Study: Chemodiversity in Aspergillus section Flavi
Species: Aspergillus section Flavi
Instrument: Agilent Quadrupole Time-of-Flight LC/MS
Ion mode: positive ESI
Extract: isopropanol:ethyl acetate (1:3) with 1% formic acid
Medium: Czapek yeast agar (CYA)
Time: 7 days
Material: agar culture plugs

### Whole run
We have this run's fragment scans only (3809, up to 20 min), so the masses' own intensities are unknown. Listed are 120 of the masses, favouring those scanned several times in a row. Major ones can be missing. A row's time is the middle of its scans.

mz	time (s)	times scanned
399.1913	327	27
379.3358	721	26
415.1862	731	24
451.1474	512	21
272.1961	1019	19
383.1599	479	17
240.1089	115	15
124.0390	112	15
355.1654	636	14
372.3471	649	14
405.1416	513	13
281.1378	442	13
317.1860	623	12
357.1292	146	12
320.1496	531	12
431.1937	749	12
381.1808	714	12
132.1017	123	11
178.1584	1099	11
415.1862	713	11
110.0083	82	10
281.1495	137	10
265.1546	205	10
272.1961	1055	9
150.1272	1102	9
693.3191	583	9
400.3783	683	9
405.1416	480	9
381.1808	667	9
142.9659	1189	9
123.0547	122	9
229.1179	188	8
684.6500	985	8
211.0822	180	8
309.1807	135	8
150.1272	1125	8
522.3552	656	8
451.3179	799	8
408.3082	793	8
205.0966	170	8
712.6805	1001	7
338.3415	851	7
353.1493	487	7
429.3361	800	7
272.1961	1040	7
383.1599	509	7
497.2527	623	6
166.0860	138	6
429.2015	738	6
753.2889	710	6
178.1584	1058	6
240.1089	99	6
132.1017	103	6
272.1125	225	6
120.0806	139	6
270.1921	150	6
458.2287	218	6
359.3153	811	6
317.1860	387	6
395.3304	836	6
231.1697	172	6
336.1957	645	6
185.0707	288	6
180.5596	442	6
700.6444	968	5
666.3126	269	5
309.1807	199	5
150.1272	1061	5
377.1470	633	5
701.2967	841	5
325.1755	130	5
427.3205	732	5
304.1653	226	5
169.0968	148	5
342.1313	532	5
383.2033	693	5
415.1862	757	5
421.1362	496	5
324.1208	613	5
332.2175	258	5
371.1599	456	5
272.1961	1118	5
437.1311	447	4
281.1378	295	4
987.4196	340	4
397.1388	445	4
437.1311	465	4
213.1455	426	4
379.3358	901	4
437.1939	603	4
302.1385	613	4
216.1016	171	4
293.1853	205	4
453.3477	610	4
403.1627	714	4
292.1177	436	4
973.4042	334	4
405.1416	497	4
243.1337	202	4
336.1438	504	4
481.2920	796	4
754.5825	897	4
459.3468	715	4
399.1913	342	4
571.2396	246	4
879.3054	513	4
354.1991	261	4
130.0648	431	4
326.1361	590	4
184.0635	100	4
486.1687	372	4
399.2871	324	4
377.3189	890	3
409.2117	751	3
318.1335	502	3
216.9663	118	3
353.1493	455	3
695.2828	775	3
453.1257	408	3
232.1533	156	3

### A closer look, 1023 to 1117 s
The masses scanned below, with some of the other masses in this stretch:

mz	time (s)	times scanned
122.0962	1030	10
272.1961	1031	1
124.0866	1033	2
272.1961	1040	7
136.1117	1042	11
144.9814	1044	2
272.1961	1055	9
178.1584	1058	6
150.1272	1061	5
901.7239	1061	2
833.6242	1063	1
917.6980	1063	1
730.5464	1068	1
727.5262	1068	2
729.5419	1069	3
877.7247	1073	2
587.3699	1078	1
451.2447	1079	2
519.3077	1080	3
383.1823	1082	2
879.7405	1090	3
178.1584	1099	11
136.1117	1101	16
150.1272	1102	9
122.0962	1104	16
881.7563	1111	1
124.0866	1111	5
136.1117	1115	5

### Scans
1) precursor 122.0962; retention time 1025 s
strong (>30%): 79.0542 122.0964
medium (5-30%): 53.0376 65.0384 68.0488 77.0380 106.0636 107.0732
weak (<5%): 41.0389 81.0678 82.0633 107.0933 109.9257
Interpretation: Likely formula C8H11N ([M+H]+, ion C8H12N+).
Possible structures for C8H11N [M+H]+ (probability):
  2,4,6-Trimethylpyridine, Cc1cc(C)nc(C)c1: 0.48
  2,3,6-trimethylpyridine, Cc1ccc(C)c(C)n1: 0.06
  something else: 0.46
Peak formulas, by exact mass:
  41.0389 C3H5+ loss of C5H7N
  53.0376 C4H5+ loss of C4H7N
  65.0384 C5H5+ loss of C3H7N
  68.0488 C4H6N+ loss of C4H6
  77.0380 C6H5+ loss of C2H7N
  79.0542 C6H7+ loss of C2H5N
  107.0732 C7H9N+•
  122.0964 C8H12N+ (precursor)

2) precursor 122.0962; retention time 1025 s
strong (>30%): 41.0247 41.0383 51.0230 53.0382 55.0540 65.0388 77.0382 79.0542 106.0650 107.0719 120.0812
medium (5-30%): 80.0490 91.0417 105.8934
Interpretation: Likely formula C8H11N ([M+H]+, ion C8H12N+).
Possible structures for C8H11N [M+H]+ (probability):
  2,4,6-Trimethylpyridine, Cc1cc(C)nc(C)c1: 0.28
  2,3,6-trimethylpyridine, Cc1ccc(C)c(C)n1: 0.06
  2,3,5-Trimethylpyridine, Cc1cnc(C)c(C)c1: 0.04
  something else: 0.62
Peak formulas, by exact mass:
  41.0383 C3H5+ loss of C5H7N
  51.0230 C4H3+ loss of C4H9N
  53.0382 C4H5+ loss of C4H7N
  55.0540 C4H7+ loss of C4H5N
  65.0388 C5H5+ loss of C3H7N
  77.0382 C6H5+ loss of C2H7N
  79.0542 C6H7+ loss of C2H5N
  80.0490 C5H6N+ loss of C3H6
  106.0650 C7H8N+ loss of CH4
  107.0719 C7H9N+•

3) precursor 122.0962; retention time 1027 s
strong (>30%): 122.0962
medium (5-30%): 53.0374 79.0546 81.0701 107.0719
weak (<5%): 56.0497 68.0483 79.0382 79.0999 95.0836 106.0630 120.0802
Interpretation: Composition C8H12N+; not identified further.
Peak formulas, by exact mass:
  53.0374 C4H5+ loss of C4H7N
  56.0497 C3H6N+ loss of C5H6
  79.0546 C6H7+ loss of C2H5N
  81.0701 C6H9+ loss of C2H3N
  107.0719 C7H9N+•
  122.0962 C8H12N+ (precursor)

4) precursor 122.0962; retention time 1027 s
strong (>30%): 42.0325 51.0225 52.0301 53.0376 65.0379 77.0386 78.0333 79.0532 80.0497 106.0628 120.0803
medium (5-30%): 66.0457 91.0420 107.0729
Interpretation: Composition C8H12N+; not identified further.
Peak formulas, by exact mass:
  51.0225 C4H3+ loss of C4H9N
  53.0376 C4H5+ loss of C4H7N
  65.0379 C5H5+ loss of C3H7N
  77.0386 C6H5+ loss of C2H7N
  78.0333 C5H4N+ loss of C3H8
  79.0532 C6H7+ loss of C2H5N
  80.0497 C5H6N+ loss of C3H6
  107.0729 C7H9N+•

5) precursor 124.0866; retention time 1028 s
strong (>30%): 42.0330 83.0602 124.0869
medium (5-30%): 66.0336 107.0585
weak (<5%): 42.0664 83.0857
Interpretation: Composition C6H10N3+; not identified further.
Peak formulas, by exact mass:
  42.0330 C2H4N+ loss of C4H6N2
  66.0336 C4H4N+ loss of C2H6N2
  83.0602 C4H7N2+ loss of C2H3N
  124.0869 C6H10N3+ (precursor)

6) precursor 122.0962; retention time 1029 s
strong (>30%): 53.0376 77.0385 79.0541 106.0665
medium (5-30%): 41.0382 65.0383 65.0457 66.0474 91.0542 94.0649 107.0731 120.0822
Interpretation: Composition C8H12N+; not identified further.
Peak formulas, by exact mass:
  41.0382 C3H5+ loss of C5H7N
  53.0376 C4H5+ loss of C4H7N
  65.0383 C5H5+ loss of C3H7N
  77.0385 C6H5+ loss of C2H7N
  79.0541 C6H7+ loss of C2H5N
  91.0542 C7H7+ loss of CH5N
  94.0649 C6H8N+ loss of C2H4
  107.0731 C7H9N+•

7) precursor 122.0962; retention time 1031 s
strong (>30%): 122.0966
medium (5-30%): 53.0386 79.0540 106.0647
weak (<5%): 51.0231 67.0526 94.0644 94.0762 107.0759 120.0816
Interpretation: Likely formula C8H11N ([M+H]+, ion C8H12N+).
Possible structures for C8H11N [M+H]+ (probability):
  2,4,6-Trimethylpyridine, Cc1cc(C)nc(C)c1: 0.22
  2,3,6-trimethylpyridine, Cc1ccc(C)c(C)n1: 0.06
  2,3,5-Trimethylpyridine, Cc1cnc(C)c(C)c1: 0.05
  2,4,5-trimethylpyridine, Cc1cc(C)c(C)cn1: 0.04
  something else: 0.63
Peak formulas, by exact mass:
  51.0231 C4H3+ loss of C4H9N
  53.0386 C4H5+ loss of C4H7N
  79.0540 C6H7+ loss of C2H5N
  94.0644 C6H8N+ loss of C2H4
  106.0647 C7H8N+ loss of CH4
  122.0966 C8H12N+ (precursor)

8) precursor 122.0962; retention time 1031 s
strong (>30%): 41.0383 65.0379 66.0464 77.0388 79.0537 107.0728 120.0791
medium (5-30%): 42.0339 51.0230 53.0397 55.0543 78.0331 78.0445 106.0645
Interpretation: Likely formula C8H11N ([M+H]+, ion C8H12N+). Class: Pyridines and derivatives.
Possible structures for C8H11N [M+H]+ (probability):
  2,4,6-Trimethylpyridine, Cc1cc(C)nc(C)c1: 0.16
  2,3,5-Trimethylpyridine, Cc1cnc(C)c(C)c1: 0.09
  2,3,6-trimethylpyridine, Cc1ccc(C)c(C)n1: 0.09
  2,4,5-trimethylpyridine, Cc1cc(C)c(C)cn1: 0.03
  something else: 0.63
Peak formulas, by exact mass:
  41.0383 C3H5+ loss of C5H7N
  42.0339 C2H4N+ loss of C6H8
  51.0230 C4H3+ loss of C4H9N
  55.0543 C4H7+ loss of C4H5N
  65.0379 C5H5+ loss of C3H7N
  77.0388 C6H5+ loss of C2H7N
  78.0331 C5H4N+ loss of C3H8
  79.0537 C6H7+ loss of C2H5N
  106.0645 C7H8N+ loss of CH4
  107.0728 C7H9N+•

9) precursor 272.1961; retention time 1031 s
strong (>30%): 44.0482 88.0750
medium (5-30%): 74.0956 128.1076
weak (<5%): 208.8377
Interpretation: Likely formula C13H25N3O3 ([M+H]+, ion C13H26N3O3+). This scan alone may not settle the call.
Peak formulas, by exact mass:
  74.0956 C4H12N+ loss of C9H14N2O3
  88.0750 C4H10NO+ loss of C9H16N2O2
  128.1076 C7H14NO+ loss of C6H12N2O2

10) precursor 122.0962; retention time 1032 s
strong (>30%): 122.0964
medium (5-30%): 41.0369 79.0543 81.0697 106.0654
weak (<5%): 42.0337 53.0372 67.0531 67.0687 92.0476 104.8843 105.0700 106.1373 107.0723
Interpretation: Composition C8H12N+; not identified further.
Peak formulas, by exact mass:
  42.0337 C2H4N+ loss of C6H8
  67.0531 C5H7+ loss of C3H5N
  79.0543 C6H7+ loss of C2H5N
  81.0697 C6H9+ loss of C2H3N
  105.0700 C8H9+ loss of NH3
  106.0654 C7H8N+ loss of CH4
  107.0723 C7H9N+•
  122.0964 C8H12N+ (precursor)

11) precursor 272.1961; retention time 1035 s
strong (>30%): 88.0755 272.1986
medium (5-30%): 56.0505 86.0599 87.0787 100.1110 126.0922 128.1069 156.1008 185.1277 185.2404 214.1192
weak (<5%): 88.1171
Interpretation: Ion formula probably C13H26N3O3+. This scan alone may not settle the call.
Peak formulas, by exact mass:
  86.0599 C4H8NO+ loss of C9H18N2O2
  88.0755 C4H10NO+ loss of C9H16N2O2
  100.1110 C6H14N+ loss of C7H12N2O3
  128.1069 C7H14NO+ loss of C6H12N2O2
  156.1008 C8H14NO2+ loss of C5H12N2O
  185.1277 C9H17N2O2+ loss of C4H9NO
  214.1192 C9H16N3O3+ loss of C4H10
  272.1986 C13H26N3O3+ (precursor)

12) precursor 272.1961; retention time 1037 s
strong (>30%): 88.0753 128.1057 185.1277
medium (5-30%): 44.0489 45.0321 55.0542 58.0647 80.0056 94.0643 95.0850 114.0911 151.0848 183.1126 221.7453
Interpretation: Ion formula probably C13H26N3O3+. This scan alone may not settle the call.
Peak formulas, by exact mass:
  44.0489 C2H6N+
  55.0542 C4H7+
  58.0647 C3H8N+
  88.0753 C4H10NO+ loss of C9H16N2O2
  94.0643 C6H8N+ loss of C7H18N2O3
  95.0850 C7H11+ loss of C6H15N3O3
  114.0911 C6H12NO+ loss of C7H14N2O2
  128.1057 C7H14NO+ loss of C6H12N2O2
  183.1126 C9H15N2O2+ loss of C4H11NO
  185.1277 C9H17N2O2+ loss of C4H9NO

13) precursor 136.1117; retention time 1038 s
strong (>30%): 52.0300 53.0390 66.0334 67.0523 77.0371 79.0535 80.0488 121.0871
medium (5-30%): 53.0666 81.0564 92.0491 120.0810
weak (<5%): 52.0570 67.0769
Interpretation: Composition C9H14N+; not identified further.
Peak formulas, by exact mass:
  53.0390 C4H5+ loss of C5H9N
  66.0334 C4H4N+ loss of C5H10
  79.0535 C6H7+ loss of C3H7N
  80.0488 C5H6N+ loss of C4H8
  92.0491 C6H6N+ loss of C3H8
  120.0810 C8H10N+ loss of CH4

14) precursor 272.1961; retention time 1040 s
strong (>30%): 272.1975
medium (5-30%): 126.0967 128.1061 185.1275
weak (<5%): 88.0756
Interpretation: Likely formula C13H25N3O3 ([M+H]+, ion C13H26N3O3+). This scan alone may not settle the call.
Peak formulas, by exact mass:
  88.0756 C4H10NO+ loss of C9H16N2O2
  128.1061 C7H14NO+ loss of C6H12N2O2
  185.1275 C9H17N2O2+ loss of C4H9NO
  272.1975 C13H26N3O3+ (precursor)

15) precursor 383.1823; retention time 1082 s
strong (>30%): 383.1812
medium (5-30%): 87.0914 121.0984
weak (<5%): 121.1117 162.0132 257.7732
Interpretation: Ion formula probably C21H28NaO5+. This scan alone may not settle the call.

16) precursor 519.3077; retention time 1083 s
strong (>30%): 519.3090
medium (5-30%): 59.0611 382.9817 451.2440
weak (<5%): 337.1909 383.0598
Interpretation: Losses from the precursor: C5H8 to 451.2440. Low-mass fragments fit 59.0611 C2H7N2+.

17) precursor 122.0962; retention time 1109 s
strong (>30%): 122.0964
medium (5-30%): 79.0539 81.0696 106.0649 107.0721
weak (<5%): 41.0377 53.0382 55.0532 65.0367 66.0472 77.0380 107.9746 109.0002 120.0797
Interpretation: Composition C8H12N+; not identified further. Class: Pyridines and derivatives.
Peak formulas, by exact mass:
  41.0377 C3H5+ loss of C5H7N
  53.0382 C4H5+ loss of C4H7N
  55.0532 C4H7+ loss of C4H5N
  77.0380 C6H5+ loss of C2H7N
  79.0539 C6H7+ loss of C2H5N
  81.0696 C6H9+ loss of C2H3N
  106.0649 C7H8N+ loss of CH4
  107.0721 C7H9N+•
  122.0964 C8H12N+ (precursor)

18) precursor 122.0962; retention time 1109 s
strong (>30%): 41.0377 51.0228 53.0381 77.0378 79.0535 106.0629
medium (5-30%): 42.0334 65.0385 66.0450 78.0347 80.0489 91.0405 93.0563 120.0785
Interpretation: Likely formula C8H11N ([M+H]+, ion C8H12N+).
Possible structures for C8H11N [M+H]+ (probability):
  2,4,6-Trimethylpyridine, Cc1cc(C)nc(C)c1: 0.28
  2,3,6-trimethylpyridine, Cc1ccc(C)c(C)n1: 0.06
  2,3,5-Trimethylpyridine, Cc1cnc(C)c(C)c1: 0.04
  something else: 0.62
Peak formulas, by exact mass:
  41.0377 C3H5+ loss of C5H7N
  42.0334 C2H4N+ loss of C6H8
  51.0228 C4H3+ loss of C4H9N
  53.0381 C4H5+ loss of C4H7N
  65.0385 C5H5+ loss of C3H7N
  77.0378 C6H5+ loss of C2H7N
  79.0535 C6H7+ loss of C2H5N
  80.0489 C5H6N+ loss of C3H6

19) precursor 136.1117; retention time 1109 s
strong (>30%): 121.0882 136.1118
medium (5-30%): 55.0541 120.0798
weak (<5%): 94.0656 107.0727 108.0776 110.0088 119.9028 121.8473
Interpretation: Composition C9H14N+; not identified further.
Peak formulas, by exact mass:
  55.0541 C4H7+ loss of C5H7N
  94.0656 C6H8N+ loss of C3H6
  120.0798 C8H10N+ loss of CH4
  121.0882 C8H11N+•
  136.1118 C9H14N+ (precursor)

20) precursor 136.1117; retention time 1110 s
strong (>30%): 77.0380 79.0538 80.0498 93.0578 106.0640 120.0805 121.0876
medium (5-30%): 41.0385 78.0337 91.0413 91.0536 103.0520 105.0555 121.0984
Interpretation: Composition C9H14N+; not identified further.
Peak formulas, by exact mass:
  41.0385 C3H5+ loss of C6H9N
  77.0380 C6H5+ loss of C3H9N
  78.0337 C5H4N+ loss of C4H10
  79.0538 C6H7+ loss of C3H7N
  80.0498 C5H6N+ loss of C4H8
  91.0536 C7H7+ loss of C2H7N
  93.0578 C6H7N+•
  106.0640 C7H8N+ loss of C2H6
  120.0805 C8H10N+ loss of CH4
  121.0876 C8H11N+•

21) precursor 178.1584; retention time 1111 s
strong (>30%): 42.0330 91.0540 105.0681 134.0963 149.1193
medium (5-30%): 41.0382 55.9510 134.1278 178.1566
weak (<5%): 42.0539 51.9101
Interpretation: Composition C12H20N+; not identified further.
Possible structures (probability):
  N,N-diethyl-3,4-dimethylaniline, CCN(CC)c1ccc(C)c(C)c1 as [M+H]+: 0.26
  triethyl(phenyl)azanium, CC[N+](CC)(CC)c1ccccc1 as [M]+: 0.04
  diethyl-methyl-(3-methylphenyl)azanium, CC[N+](C)(CC)c1cccc(C)c1 as [M]+: 0.03
  something else: 0.67
Peak formulas, by exact mass:
  41.0382 C3H5+ loss of C9H15N
  42.0330 C2H4N+ loss of C10H16
  91.0540 C7H7+ loss of C5H13N
  134.0963 C9H12N+ loss of C3H8
  149.1193 C10H15N+•
  178.1566 C12H20N+ (precursor)

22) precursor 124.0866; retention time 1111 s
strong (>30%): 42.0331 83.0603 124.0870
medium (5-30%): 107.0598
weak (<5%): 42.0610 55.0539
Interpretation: Composition C6H10N3+; not identified further.
Peak formulas, by exact mass:
  42.0331 C2H4N+ loss of C4H6N2
  83.0603 C4H7N2+ loss of C2H3N
  107.0598 C6H7N2+ loss of NH3
  124.0870 C6H10N3+ (precursor)

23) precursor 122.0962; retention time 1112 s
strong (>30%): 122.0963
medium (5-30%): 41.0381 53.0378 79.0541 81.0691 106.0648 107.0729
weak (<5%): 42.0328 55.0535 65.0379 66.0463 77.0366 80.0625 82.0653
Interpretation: Composition C8H12N+; not identified further.
Peak formulas, by exact mass:
  41.0381 C3H5+ loss of C5H7N
  42.0328 C2H4N+ loss of C6H8
  53.0378 C4H5+ loss of C4H7N
  55.0535 C4H7+ loss of C4H5N
  65.0379 C5H5+ loss of C3H7N
  79.0541 C6H7+ loss of C2H5N
  81.0691 C6H9+ loss of C2H3N
  82.0653 C5H8N+ loss of C3H4
  106.0648 C7H8N+ loss of CH4
  107.0729 C7H9N+•
  122.0963 C8H12N+ (precursor)

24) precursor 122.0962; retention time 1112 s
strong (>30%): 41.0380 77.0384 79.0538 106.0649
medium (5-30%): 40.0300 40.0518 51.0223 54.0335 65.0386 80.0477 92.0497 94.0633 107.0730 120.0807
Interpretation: Likely formula C8H11N ([M+H]+, ion C8H12N+).
Possible structures for C8H11N [M+H]+ (probability):
  2,4,6-Trimethylpyridine, Cc1cc(C)nc(C)c1: 0.28
  2,3,6-trimethylpyridine, Cc1ccc(C)c(C)n1: 0.06
  2,3,5-Trimethylpyridine, Cc1cnc(C)c(C)c1: 0.04
  something else: 0.62
Peak formulas, by exact mass:
  41.0380 C3H5+ loss of C5H7N
  51.0223 C4H3+ loss of C4H9N
  54.0335 C3H4N+ loss of C5H8
  65.0386 C5H5+ loss of C3H7N
  77.0384 C6H5+ loss of C2H7N
  79.0538 C6H7+ loss of C2H5N
  92.0497 C6H6N+ loss of C2H6
  106.0649 C7H8N+ loss of CH4
  107.0730 C7H9N+•

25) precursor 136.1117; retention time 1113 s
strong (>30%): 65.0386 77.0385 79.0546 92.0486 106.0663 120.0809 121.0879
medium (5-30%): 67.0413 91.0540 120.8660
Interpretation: Composition C9H14N+; not identified further.
Peak formulas, by exact mass:
  65.0386 C5H5+ loss of C4H9N
  77.0385 C6H5+ loss of C3H9N
  79.0546 C6H7+ loss of C3H7N
  91.0540 C7H7+ loss of C2H7N
  92.0486 C6H6N+ loss of C3H8
  120.0809 C8H10N+ loss of CH4
  121.0879 C8H11N+•

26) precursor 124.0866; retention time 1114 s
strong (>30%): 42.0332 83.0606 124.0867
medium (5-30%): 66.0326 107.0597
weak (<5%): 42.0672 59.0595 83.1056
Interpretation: Composition C6H10N3+; not identified further.
Peak formulas, by exact mass:
  42.0332 C2H4N+ loss of C4H6N2
  66.0326 C4H4N+ loss of C2H6N2
  83.0606 C4H7N2+ loss of C2H3N
  107.0597 C6H7N2+ loss of NH3
  124.0867 C6H10N3+ (precursor)

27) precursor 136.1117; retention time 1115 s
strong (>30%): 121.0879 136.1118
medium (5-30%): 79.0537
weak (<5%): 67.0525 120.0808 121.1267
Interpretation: Composition C9H14N+; not identified further.
Peak formulas, by exact mass:
  79.0537 C6H7+ loss of C3H7N
  120.0808 C8H10N+ loss of CH4
  121.0879 C8H11N+•
  136.1118 C9H14N+ (precursor)

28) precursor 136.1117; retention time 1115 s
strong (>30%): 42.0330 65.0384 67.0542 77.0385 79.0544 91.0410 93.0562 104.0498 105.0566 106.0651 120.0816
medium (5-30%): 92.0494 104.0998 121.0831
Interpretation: Composition C9H14N+; not identified further.
Peak formulas, by exact mass:
  42.0330 C2H4N+ loss of C7H10
  65.0384 C5H5+ loss of C4H9N
  67.0542 C5H7+ loss of C4H7N
  77.0385 C6H5+ loss of C3H9N
  79.0544 C6H7+ loss of C3H7N
  92.0494 C6H6N+ loss of C3H8
  93.0562 C6H7N+•
  106.0651 C7H8N+ loss of C2H6

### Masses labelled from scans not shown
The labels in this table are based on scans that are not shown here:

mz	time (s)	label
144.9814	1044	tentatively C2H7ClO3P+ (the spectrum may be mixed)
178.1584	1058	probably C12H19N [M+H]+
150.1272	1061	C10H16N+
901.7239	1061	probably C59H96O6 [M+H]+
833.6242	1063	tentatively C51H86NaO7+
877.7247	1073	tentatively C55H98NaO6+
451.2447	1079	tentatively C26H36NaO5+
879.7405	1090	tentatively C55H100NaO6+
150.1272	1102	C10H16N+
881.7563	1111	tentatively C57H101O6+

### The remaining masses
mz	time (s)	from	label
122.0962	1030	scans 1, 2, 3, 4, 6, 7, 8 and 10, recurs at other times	probably C8H11N [M+H]+ (perhaps background, or a peak's tail)
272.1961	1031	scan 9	probably C13H25N3O3 [M+H]+
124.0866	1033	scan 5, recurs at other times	C6H10N3+ (perhaps background, or a peak's tail)
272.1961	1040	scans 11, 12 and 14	probably C13H25N3O3 [M+H]+
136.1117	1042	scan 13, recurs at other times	C9H14N+ (perhaps background, or a peak's tail)
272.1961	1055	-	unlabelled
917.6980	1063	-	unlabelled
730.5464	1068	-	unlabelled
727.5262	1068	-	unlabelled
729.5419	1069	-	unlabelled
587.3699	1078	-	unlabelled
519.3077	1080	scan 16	unlabelled
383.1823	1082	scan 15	tentatively C21H28NaO5+
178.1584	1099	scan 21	C12H20N+
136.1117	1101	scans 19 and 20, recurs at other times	C9H14N+ (perhaps background, or a peak's tail)
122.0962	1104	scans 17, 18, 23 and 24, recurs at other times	probably C8H11N [M+H]+ (perhaps background, or a peak's tail)
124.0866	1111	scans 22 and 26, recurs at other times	C6H10N3+ (perhaps background, or a peak's tail)
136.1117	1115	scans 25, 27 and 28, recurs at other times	C9H14N+ (perhaps background, or a peak's tail)